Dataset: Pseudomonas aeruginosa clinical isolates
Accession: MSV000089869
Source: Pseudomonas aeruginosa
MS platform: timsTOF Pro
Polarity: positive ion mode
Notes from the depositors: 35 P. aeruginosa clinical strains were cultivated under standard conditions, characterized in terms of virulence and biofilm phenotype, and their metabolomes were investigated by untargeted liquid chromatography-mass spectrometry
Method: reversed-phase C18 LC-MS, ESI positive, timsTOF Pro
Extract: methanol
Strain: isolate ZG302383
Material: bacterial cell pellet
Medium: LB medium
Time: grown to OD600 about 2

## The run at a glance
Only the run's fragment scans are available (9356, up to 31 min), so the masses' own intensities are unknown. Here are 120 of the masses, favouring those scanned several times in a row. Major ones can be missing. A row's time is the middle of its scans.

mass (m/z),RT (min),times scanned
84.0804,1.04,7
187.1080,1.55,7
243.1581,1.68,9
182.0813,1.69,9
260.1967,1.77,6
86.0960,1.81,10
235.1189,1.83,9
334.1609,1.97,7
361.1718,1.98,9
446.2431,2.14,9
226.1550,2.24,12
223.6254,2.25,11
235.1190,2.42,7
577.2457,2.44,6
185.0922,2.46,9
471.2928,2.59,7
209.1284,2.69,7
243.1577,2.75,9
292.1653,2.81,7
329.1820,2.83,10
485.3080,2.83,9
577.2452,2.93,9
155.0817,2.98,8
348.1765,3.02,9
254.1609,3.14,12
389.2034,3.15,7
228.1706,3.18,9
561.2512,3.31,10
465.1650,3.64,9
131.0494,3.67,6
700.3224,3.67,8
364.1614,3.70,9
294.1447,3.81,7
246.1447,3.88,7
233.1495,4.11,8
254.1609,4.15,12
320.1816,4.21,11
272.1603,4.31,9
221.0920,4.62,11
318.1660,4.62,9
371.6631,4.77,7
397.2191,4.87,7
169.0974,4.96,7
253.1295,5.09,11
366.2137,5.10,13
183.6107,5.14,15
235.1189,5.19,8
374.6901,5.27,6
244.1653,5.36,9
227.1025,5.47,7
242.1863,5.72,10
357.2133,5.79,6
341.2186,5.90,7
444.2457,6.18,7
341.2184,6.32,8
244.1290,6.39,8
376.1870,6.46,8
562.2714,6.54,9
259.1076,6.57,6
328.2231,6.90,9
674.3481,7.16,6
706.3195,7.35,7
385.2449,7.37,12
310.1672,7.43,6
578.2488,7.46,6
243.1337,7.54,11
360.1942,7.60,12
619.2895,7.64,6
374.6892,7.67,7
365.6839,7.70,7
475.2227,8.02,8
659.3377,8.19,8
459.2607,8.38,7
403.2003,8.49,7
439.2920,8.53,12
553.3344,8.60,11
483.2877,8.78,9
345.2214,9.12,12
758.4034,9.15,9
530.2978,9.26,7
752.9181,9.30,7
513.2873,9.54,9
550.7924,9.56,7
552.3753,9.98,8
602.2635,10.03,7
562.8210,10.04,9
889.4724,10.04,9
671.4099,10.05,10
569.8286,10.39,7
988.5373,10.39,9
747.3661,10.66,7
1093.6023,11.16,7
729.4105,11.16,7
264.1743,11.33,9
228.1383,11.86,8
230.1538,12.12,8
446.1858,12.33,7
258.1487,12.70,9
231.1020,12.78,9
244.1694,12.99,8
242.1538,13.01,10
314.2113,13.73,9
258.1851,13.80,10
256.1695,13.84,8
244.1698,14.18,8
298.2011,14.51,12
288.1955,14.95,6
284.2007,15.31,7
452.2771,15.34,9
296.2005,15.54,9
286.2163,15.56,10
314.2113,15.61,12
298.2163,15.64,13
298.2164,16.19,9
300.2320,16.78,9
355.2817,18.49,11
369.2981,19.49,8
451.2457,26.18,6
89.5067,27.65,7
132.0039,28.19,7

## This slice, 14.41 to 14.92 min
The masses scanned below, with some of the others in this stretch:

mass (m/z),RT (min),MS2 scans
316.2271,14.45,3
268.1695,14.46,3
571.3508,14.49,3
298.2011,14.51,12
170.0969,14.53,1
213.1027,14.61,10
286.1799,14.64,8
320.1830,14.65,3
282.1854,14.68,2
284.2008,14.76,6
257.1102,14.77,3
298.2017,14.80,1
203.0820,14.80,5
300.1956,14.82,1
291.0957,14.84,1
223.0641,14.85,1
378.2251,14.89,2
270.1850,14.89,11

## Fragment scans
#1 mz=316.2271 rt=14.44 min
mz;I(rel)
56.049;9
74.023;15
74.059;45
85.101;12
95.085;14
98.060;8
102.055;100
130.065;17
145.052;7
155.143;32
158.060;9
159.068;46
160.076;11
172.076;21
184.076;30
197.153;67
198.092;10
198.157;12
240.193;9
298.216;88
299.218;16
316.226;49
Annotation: The ion is C20H30NO2+. (p = 0.96).
Fragment ions: 316.226 = C20H30NO2+ precursor; 197.153 = C12H21O2+; 172.076 = C11H10NO+; 160.076 = C10H10NO+; 159.068 = C10H9NO+•; 158.060 = C10H8NO+; 155.143 = C10H19O+; 130.065 = C9H8N+; 102.055 = C4H8NO2+; 98.060 = C5H8NO+; 95.085 = C7H11+; 85.101 = C6H13+; 74.059 = C3H8NO+; 56.049 = C3H6N+

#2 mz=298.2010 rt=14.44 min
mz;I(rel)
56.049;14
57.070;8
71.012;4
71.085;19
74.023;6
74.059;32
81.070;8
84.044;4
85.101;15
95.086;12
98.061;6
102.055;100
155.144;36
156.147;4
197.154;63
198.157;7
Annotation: Putatively 3-oxo-C12 homoserine lactone (C16H27NO4, [M+H]+): C1CC(NC(=O)CC(=O)CCCCCCCCC)C(=O)O1. Belongs to Organic acids and derivatives > Carboxylic acids and derivatives.
Fragment ions: 197.154 = C12H21O2+; 155.144 = C10H19O+; 102.055 = C4H8NO2+; 98.061 = C5H8NO+; 95.086 = C7H11+; 85.101 = C6H13+; 84.044 = C4H6NO+; 81.070 = C6H9+; 74.059 = C3H8NO+; 57.070 = C4H9+; 56.049 = C3H6N+

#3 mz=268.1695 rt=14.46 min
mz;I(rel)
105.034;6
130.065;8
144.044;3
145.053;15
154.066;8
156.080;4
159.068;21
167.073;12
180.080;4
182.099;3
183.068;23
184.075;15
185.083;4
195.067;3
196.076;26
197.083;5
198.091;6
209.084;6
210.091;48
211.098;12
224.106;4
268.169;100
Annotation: Ion C18H22NO+; neutral C18H21NO, RDBE 9; structure open.
Fragment ions: 268.169 = C18H22NO+ precursor; 210.091 = C14H12NO+ loss of C4H10; 198.091 = C13H12NO+ loss of C5H10; 196.076 = C13H10NO+ loss of C5H12; 184.075 = C12H10NO+ loss of C6H12; 183.068 = C12H9NO+•; 167.073 = C12H9N+•; 159.068 = C10H9NO+•; 156.080 = C11H10N+; 154.066 = C11H8N+; 145.053 = C9H7NO+•; 144.044 = C9H6NO+; 130.065 = C9H8N+; 105.034 = C7H5O+

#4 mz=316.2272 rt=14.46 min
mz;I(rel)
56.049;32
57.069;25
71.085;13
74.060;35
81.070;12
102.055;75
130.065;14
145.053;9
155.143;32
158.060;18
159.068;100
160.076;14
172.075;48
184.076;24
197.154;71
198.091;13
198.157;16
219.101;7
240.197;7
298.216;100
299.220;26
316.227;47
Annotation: C20H30NO2+; most likely C20H29NO2 as [M+H]+. No structure assigned. (p = 0.95). Likely class: Quinolines and derivatives.
Possible structures for C20H29NO2 [M+H]+ (probability): CCCCCCCCC(O)CCc1cc(=O)c2ccccc2[nH]1 (in silico) 0.04; 1-oxido-2-undecyl-1H-quinolin-1-ium-4-one, CCCCCCCCCCCC1=CC(=O)c2ccccc2[NH+]1[O-] 0.03; CCCCCCCCCC(O)Cc1cc(=O)c2ccccc2[nH]1 (in silico) 0.03; none of these 0.90
Fragment ions: 316.227 = C20H30NO2+ precursor; 298.216 = C20H28NO+ loss of H2O; 240.197 = C14H26NO2+ loss of C6H4; 197.154 = C12H21O2+; 172.075 = C11H10NO+; 160.076 = C10H10NO+; 159.068 = C10H9NO+•; 158.060 = C10H8NO+; 155.143 = C10H19O+; 130.065 = C9H8N+; 102.055 = C4H8NO2+; 81.070 = C6H9+; 74.060 = C3H8NO+; 71.085 = C5H11+; 57.069 = C4H9+; 56.049 = C3H6N+

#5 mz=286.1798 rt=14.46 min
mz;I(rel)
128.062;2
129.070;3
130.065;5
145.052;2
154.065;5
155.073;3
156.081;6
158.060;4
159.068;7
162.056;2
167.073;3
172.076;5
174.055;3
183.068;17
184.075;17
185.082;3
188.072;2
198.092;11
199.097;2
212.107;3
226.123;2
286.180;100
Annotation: C18H23NO2, [M+H]+: CCCCCC=CCc1c(C)c(O)c2ccccc2[n+]1[O-] or an isomer (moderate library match).
Fragment ions: 286.180 = C18H24NO2+ precursor; 226.123 = C15H16NO+ loss of C3H8O; 212.107 = C14H14NO+ loss of C4H10O; 198.092 = C13H12NO+ loss of C5H12O; 184.075 = C12H10NO+; 183.068 = C12H9NO+•; 174.055 = C10H8NO2+; 172.076 = C11H10NO+; 162.056 = C9H8NO2+; 159.068 = C10H9NO+•; 158.060 = C10H8NO+; 156.081 = C11H10N+; 145.052 = C9H7NO+•; 130.065 = C9H8N+

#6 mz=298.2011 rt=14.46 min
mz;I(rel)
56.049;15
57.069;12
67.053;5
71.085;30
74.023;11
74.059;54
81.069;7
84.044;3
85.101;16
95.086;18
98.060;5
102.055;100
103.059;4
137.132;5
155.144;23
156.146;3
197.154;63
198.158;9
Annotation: Putatively 3-oxo-C12 homoserine lactone (C16H27NO4, [M+H]+): CCCCCCCCCC(=O)CC(=O)NC1CCOC1=O. (Carboxylic acids and derivatives).
Fragment ions: 197.154 = C12H21O2+; 137.132 = C10H17+; 102.055 = C4H8NO2+; 98.060 = C5H8NO+; 95.086 = C7H11+; 85.101 = C6H13+; 84.044 = C4H6NO+; 74.059 = C3H8NO+; 74.023 = C2H4NO2+; 71.085 = C5H11+; 57.069 = C4H9+; 56.049 = C3H6N+

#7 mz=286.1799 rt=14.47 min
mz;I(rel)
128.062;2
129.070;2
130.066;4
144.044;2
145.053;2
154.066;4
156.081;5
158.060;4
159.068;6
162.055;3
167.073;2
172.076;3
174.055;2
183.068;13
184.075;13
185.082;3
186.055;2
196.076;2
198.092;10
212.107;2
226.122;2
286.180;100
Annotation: Level 3: C18H23NO2 | [M+H]+ | c12ccccc1c(O)c(C)c(CC=CCCCCC)[n+]2[O-] or isomer.
Fragment ions: 286.180 = C18H24NO2+ precursor; 226.122 = C15H16NO+ loss of C3H8O; 212.107 = C14H14NO+ loss of C4H10O; 198.092 = C13H12NO+ loss of C5H12O; 186.055 = C11H8NO2+; 184.075 = C12H10NO+; 183.068 = C12H9NO+•; 174.055 = C10H8NO2+; 172.076 = C11H10NO+; 162.055 = C9H8NO2+; 159.068 = C10H9NO+•; 158.060 = C10H8NO+; 156.081 = C11H10N+; 145.053 = C9H7NO+•; 144.044 = C9H6NO+; 130.066 = C9H8N+

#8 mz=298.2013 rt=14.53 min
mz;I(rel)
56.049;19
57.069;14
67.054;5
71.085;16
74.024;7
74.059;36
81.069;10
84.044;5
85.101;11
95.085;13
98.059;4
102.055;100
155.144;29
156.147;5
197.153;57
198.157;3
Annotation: [M+H]+, C16H27NO4, C1(=O)OCCC1NC(=O)CC(=O)CCCCCCCCC, 3-oxo-C12 homoserine lactone [level 2]. (Carboxylic acids and derivatives).
Fragment ions: 197.153 = C12H21O2+; 155.144 = C10H19O+; 102.055 = C4H8NO2+; 95.085 = C7H11+; 85.101 = C6H13+; 84.044 = C4H6NO+; 81.069 = C6H9+; 74.059 = C3H8NO+; 74.024 = C2H4NO2+; 71.085 = C5H11+; 67.054 = C5H7+; 57.069 = C4H9+; 56.049 = C3H6N+

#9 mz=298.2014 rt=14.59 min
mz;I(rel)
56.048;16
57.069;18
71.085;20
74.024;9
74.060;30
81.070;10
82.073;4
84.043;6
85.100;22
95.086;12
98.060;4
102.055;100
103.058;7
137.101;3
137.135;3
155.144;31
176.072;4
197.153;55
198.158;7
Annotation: [M+H]+ of 3-oxo-C12 homoserine lactone (C16H27NO4); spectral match. CCCCCCCCCC(=O)CC(=O)NC1CCOC1=O. Compound class: Organic acids and derivatives / Carboxylic acids and derivatives.
Fragment ions: 155.144 = C10H19O+; 102.055 = C4H8NO2+; 98.060 = C5H8NO+; 95.086 = C7H11+; 81.070 = C6H9+; 74.060 = C3H8NO+; 74.024 = C2H4NO2+; 57.069 = C4H9+

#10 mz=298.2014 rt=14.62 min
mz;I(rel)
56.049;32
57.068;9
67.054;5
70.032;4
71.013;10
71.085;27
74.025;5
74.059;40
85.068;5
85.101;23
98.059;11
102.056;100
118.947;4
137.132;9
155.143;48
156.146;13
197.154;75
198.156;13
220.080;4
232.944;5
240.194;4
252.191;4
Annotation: Putatively 3-oxo-C12 homoserine lactone (C16H27NO4, [M+H]+): C(CCCCCCCC)C(=O)CC(=O)NC1CCOC1=O. (Organic acids and derivatives > Carboxylic acids and derivatives).
Fragment ions: 197.154 = C12H21O2+; 155.143 = C10H19O+; 137.132 = C10H17+; 102.056 = C4H8NO2+; 85.101 = C6H13+; 74.059 = C3H8NO+; 71.085 = C5H11+; 71.013 = C3H3O2+; 67.054 = C5H7+; 56.049 = C3H6N+

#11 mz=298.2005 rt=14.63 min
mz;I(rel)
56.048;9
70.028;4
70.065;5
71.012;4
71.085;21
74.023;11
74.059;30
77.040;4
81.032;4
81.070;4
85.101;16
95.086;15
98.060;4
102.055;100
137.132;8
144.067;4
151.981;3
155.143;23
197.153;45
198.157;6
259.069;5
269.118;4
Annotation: [M+H]+ of C16H27NO4: 3-oxo-C12 homoserine lactone, CCCCCCCCCC(=O)CC(=O)NC1CCOC1=O. (p = 0.93). Likely class: Carboxylic acids and derivatives.
Possible structures for C16H27NO4 [M+H]+ (probability): 3-oxo-C12 homoserine lactone, CCCCCCCCCC(=O)CC(=O)NC1CCOC1=O 0.93; none of these 0.07
Fragment ions: 155.143 = C10H19O+; 137.132 = C10H17+; 102.055 = C4H8NO2+; 98.060 = C5H8NO+; 95.086 = C7H11+; 85.101 = C6H13+; 81.070 = C6H9+; 74.059 = C3H8NO+; 74.023 = C2H4NO2+; 71.085 = C5H11+; 70.065 = C4H8N+

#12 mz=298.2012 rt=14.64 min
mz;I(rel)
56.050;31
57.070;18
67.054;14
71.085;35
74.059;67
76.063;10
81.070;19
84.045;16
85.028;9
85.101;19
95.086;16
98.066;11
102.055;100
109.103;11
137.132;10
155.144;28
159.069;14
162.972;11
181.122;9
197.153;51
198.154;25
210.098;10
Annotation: [M+H]+ of C16H27NO4: 3-oxo-C12 homoserine lactone, CCCCCCCCCC(=O)CC(=O)NC1CCOC1=O. (p = 0.91). Likely class: Carboxylic acids and derivatives.
Possible structures for C16H27NO4 [M+H]+ (probability): 3-oxo-C12 homoserine lactone, CCCCCCCCCC(=O)CC(=O)NC1CCOC1=O 0.91; none of these 0.09
Fragment ions: 181.122 = C11H17O2+; 159.069 = C10H9NO+•; 155.144 = C10H19O+; 137.132 = C10H17+; 102.055 = C4H8NO2+; 95.086 = C7H11+; 85.101 = C6H13+; 85.028 = C4H5O2+; 84.045 = C4H6NO+; 81.070 = C6H9+; 71.085 = C5H11+; 67.054 = C5H7+; 57.070 = C4H9+; 56.050 = C3H6N+

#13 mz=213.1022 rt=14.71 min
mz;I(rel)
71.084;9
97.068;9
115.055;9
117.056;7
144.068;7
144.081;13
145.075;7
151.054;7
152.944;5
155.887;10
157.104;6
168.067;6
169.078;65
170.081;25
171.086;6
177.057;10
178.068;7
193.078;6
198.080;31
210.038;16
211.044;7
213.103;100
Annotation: C13H13N2O+; most likely C13H12N2O as [M+H]+. No structure assigned.

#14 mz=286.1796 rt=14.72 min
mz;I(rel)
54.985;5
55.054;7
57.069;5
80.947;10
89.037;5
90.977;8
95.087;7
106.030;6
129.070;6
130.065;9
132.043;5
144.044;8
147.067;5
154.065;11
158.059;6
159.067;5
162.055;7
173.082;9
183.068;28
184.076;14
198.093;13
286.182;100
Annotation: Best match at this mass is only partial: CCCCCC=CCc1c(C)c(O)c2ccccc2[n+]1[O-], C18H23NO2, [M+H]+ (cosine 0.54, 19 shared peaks). Ranked ion formulas (unconfirmed): C18H24NO2+ 0.84. Top candidate: [M+H]+ of C18H23NO2. Assuming C18H24NO2+: peaks explained: 198.093 C13H12NO+, 184.076 C12H10NO+, 162.055 C9H8NO2+, 158.059 C10H8NO+, 154.065 C11H8N+, 144.044 C9H6NO+, 130.065 C9H8N+, 129.070 C10H9+, 57.069 C4H9+, 55.054 C4H7+.

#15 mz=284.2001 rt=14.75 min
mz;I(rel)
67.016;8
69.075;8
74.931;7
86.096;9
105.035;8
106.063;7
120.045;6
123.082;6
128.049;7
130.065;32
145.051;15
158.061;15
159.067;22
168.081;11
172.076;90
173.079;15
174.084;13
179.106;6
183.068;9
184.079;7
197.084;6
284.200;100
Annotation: C19H26NO+; most likely C19H25NO as [M+H]+. No structure assigned. A better scan would help confirm this. (p = 0.76).
Possible structures for C19H25NO [M+H]+ (probability): 3-methyl-2-[(E)-non-2-enyl]-1H-quinolin-4-one, CCCCCCC=CCc1[nH]c2ccccc2c(=O)c1C 0.12; 2-methyl-3-[(E)-non-1-enyl]-1H-quinolin-4-one, CCCCCCCC=Cc1c(C)[nH]c2ccccc2c1=O 0.06; none of these 0.82
Fragment ions: 284.200 = C19H26NO+ precursor; 172.076 = C11H10NO+; 168.081 = C12H10N+; 158.061 = C10H8NO+; 130.065 = C9H8N+; 128.049 = C9H6N+; 123.082 = C8H11O+; 120.045 = C7H6NO+; 86.096 = C5H12N+

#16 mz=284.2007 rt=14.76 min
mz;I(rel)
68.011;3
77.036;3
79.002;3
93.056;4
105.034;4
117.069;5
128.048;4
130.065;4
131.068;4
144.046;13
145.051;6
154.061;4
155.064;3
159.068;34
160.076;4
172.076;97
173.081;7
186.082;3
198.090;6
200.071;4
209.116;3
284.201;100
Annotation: C19H26NO+; most likely C19H25NO as [M+H]+. No structure assigned. A better scan would help confirm this. (p = 0.80).
Possible structures for C19H25NO [M+H]+ (probability): 3-methyl-2-[(E)-non-2-enyl]-1H-quinolin-4-one, CCCCCCC=CCc1[nH]c2ccccc2c(=O)c1C 0.04; CCCCC1CC1CCCc1cc(=O)c2ccccc2[nH]1 (in silico) 0.03; 2-(2-cyclohexyl-2-methylpropyl)-1H-quinolin-4-one, CC(C)(Cc1cc(=O)c2ccccc2[nH]1)C1CCCCC1 0.03; none of these 0.90
Fragment ions: 284.201 = C19H26NO+ precursor; 172.076 = C11H10NO+; 159.068 = C10H9NO+•; 130.065 = C9H8N+; 105.034 = C7H5O+

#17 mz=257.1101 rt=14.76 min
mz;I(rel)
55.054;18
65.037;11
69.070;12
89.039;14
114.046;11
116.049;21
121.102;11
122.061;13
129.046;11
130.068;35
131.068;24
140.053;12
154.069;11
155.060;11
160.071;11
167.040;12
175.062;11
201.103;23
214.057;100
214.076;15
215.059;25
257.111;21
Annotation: Best ion formula, uncertain: C15H17N2S+.

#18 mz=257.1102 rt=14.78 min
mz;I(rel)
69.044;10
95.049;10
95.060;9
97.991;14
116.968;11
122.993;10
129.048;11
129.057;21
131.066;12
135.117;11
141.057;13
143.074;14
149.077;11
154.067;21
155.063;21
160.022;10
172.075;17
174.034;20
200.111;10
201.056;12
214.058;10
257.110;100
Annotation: Possibly a dimer of the ion at 129.057. By mass alone: 95.060 C5H7N2+, 69.044 C3H5N2+.

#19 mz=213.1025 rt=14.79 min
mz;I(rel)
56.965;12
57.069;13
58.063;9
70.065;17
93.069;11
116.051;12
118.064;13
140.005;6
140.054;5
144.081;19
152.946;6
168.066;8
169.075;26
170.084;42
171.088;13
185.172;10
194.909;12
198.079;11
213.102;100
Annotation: Tentatively Harmine, COc1ccc2c(c1)[nH]c1c(C)nccc12 or a related isomer (C13H12N2O, [M+H]+). (p = 0.60).
Possible structures for C13H12N2O [M+H]+ (probability): Harmine, COc1ccc2c(c1)[nH]c1c(C)nccc12 0.39; 6-Methoxyharman, COc1ccc2[nH]c3c(C)nccc3c2c1 0.14; none of these 0.47
Fragment ions: 213.102 = C13H13N2O+ precursor; 198.079 = C12H10N2O+•; 170.084 = C11H10N2+•; 169.075 = C11H9N2+ loss of C2H4O; 144.081 = C10H10N+ loss of C3H3NO; 116.051 = C8H6N+ loss of C5H7NO; 70.065 = C4H8N+

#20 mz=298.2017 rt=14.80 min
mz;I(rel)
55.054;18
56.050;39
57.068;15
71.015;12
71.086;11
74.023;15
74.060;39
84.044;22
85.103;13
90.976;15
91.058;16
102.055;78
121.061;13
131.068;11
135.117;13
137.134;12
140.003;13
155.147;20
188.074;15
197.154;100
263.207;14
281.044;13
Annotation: Likely 3-oxo-C12 homoserine lactone, CCCCCCCCCC(=O)CC(=O)NC1CCOC1=O or a close isomer (C16H27NO4, [M+H]+). (p = 0.83). Likely class: Carboxylic acids and derivatives. A better scan would help confirm this.
Possible structures for C16H27NO4 [M+H]+ (probability): 3-oxo-C12 homoserine lactone, CCCCCCCCCC(=O)CC(=O)NC1CCOC1=O 0.31; 4-oxo-N-[(3S)-2-oxooxolan-3-yl]dodecanamide, CCCCCCCCC(=O)CCC(=O)NC1CCOC1=O 0.04; none of these 0.65
Fragment ions: 197.154 = C12H21O2+; 135.117 = C10H15+; 102.055 = C4H8NO2+; 84.044 = C4H6NO+; 74.060 = C3H8NO+; 74.023 = C2H4NO2+; 71.086 = C5H11+; 56.050 = C3H6N+; 55.054 = C4H7+

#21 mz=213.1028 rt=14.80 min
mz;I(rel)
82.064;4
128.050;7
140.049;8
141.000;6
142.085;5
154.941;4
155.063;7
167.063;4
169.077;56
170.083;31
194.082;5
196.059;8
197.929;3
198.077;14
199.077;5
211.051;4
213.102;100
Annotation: C13H13N2O+; most likely C13H12N2O as [M+H]+. No structure assigned. A better scan would help confirm this. (p = 0.88).
Possible structures for C13H12N2O [M+H]+ (probability): Harmine, COc1ccc2c(c1)[nH]c1c(C)nccc12 0.35; 6-Methoxyharman, COc1ccc2[nH]c3c(C)nccc3c2c1 0.06; 7-methoxy-1-methyl-2H-pyrido[3,4-b]indole, COc1ccc2c3cc[nH]c(C)c-3nc2c1 0.06; none of these 0.53
Fragment ions: 213.102 = C13H13N2O+ precursor; 170.083 = C11H10N2+•; 169.077 = C11H9N2+ loss of C2H4O; 140.049 = C10H6N+ loss of C3H7NO; 128.050 = C9H6N+ loss of C4H7NO

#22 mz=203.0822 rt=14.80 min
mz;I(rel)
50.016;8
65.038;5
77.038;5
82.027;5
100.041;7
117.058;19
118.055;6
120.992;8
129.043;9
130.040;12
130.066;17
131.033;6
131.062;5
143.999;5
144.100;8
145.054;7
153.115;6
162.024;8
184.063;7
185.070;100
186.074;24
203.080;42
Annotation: Best ion formula, uncertain: C11H11N2O2+.

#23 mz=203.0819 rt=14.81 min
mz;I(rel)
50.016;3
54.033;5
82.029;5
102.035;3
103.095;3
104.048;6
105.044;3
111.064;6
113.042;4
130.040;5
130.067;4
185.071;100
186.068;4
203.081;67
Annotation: [M+H]+ of C11H10N2O2; best candidate, uncertain: Vasicinone, O=c1c2ccccc2nc2n1CCC2O. A better scan would help confirm this. (p = 0.56).
Possible structures for C11H10N2O2 [M+H]+ (probability): Vasicinone, O=c1c2ccccc2nc2n1CCC2O 0.56; none of these 0.44
Fragment ions: 203.081 = C11H11N2O2+ precursor; 185.071 = C11H9N2O+ loss of H2O; 82.029 = C4H4NO+; 54.033 = C3H4N+

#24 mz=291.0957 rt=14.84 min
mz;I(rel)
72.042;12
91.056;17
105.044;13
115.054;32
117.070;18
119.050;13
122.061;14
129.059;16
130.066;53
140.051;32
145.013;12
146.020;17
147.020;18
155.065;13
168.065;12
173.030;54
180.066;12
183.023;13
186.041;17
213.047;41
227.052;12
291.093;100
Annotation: By mass alone: 130.066 C9H8N+, 117.070 C9H9+.

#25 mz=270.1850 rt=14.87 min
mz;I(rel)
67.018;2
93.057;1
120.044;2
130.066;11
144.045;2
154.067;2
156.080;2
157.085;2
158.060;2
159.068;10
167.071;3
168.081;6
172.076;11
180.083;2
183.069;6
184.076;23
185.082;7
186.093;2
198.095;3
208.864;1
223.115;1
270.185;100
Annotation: Ranked ion formulas (unconfirmed): C18H24NO+ 0.90. Top candidate: [M+H]+ of C18H23NO. Assuming C18H24NO+: fragment formulas: 184.076 C12H10NO+, 172.076 C11H10NO+, 168.081 C12H10N+, 158.060 C10H8NO+, 144.045 C9H6NO+, 130.066 C9H8N+, 120.044 C7H6NO+, 67.018 C4H3O+.

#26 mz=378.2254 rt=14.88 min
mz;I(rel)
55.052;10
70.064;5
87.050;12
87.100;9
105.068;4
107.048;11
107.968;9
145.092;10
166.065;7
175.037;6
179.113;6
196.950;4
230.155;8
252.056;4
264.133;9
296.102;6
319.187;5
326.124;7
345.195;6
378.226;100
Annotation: The ion is C19H33NNaO5+. Another ion of the same compound would help confirm this.

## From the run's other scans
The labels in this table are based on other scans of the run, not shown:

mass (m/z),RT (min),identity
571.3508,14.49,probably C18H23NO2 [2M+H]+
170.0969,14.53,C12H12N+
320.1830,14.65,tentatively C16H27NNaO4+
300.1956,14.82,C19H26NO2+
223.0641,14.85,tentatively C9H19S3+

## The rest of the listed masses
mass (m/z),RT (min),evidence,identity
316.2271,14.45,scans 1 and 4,probably C20H29NO2 [M+H]+
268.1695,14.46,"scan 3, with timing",probably [M+H-H2O]+ of the molecule that gives 571.3508 (C18H23NO2)
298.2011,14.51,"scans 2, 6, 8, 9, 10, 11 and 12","putatively 3-oxo-C12 homoserine lactone, C16H27NO4 [M+H]+"
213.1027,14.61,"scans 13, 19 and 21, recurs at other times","tentatively Harmine or an isomer, C13H12N2O [M+H]+ (perhaps background, or a peak's tail)"
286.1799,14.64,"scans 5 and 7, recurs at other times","tentatively CCCCCC=CCc1c(C)c(O)c2ccccc2[n+]1[O-] or an isomer, C18H23NO2 [M+H]+ (perhaps background, or a peak's tail)"
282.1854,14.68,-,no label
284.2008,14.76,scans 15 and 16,probably C19H25NO [M+H]+
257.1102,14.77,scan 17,tentatively C15H17N2S+
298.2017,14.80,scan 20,"likely 3-oxo-C12 homoserine lactone or an isomer, C16H27NO4 [M+H]+"
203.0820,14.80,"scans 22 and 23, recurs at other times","tentatively Vasicinone, C11H10N2O2 [M+H]+ (perhaps background, or a peak's tail)"
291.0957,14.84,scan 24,no label
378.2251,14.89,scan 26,probably C19H33NNaO5+
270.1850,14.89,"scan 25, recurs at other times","no label (perhaps background, or a peak's tail)"

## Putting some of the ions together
- At 14.49 min, 2 masses probably come from one molecule, C18H23NO2: 571.3508 [2M+H]+ and 268.1695 [M+H-H2O]+.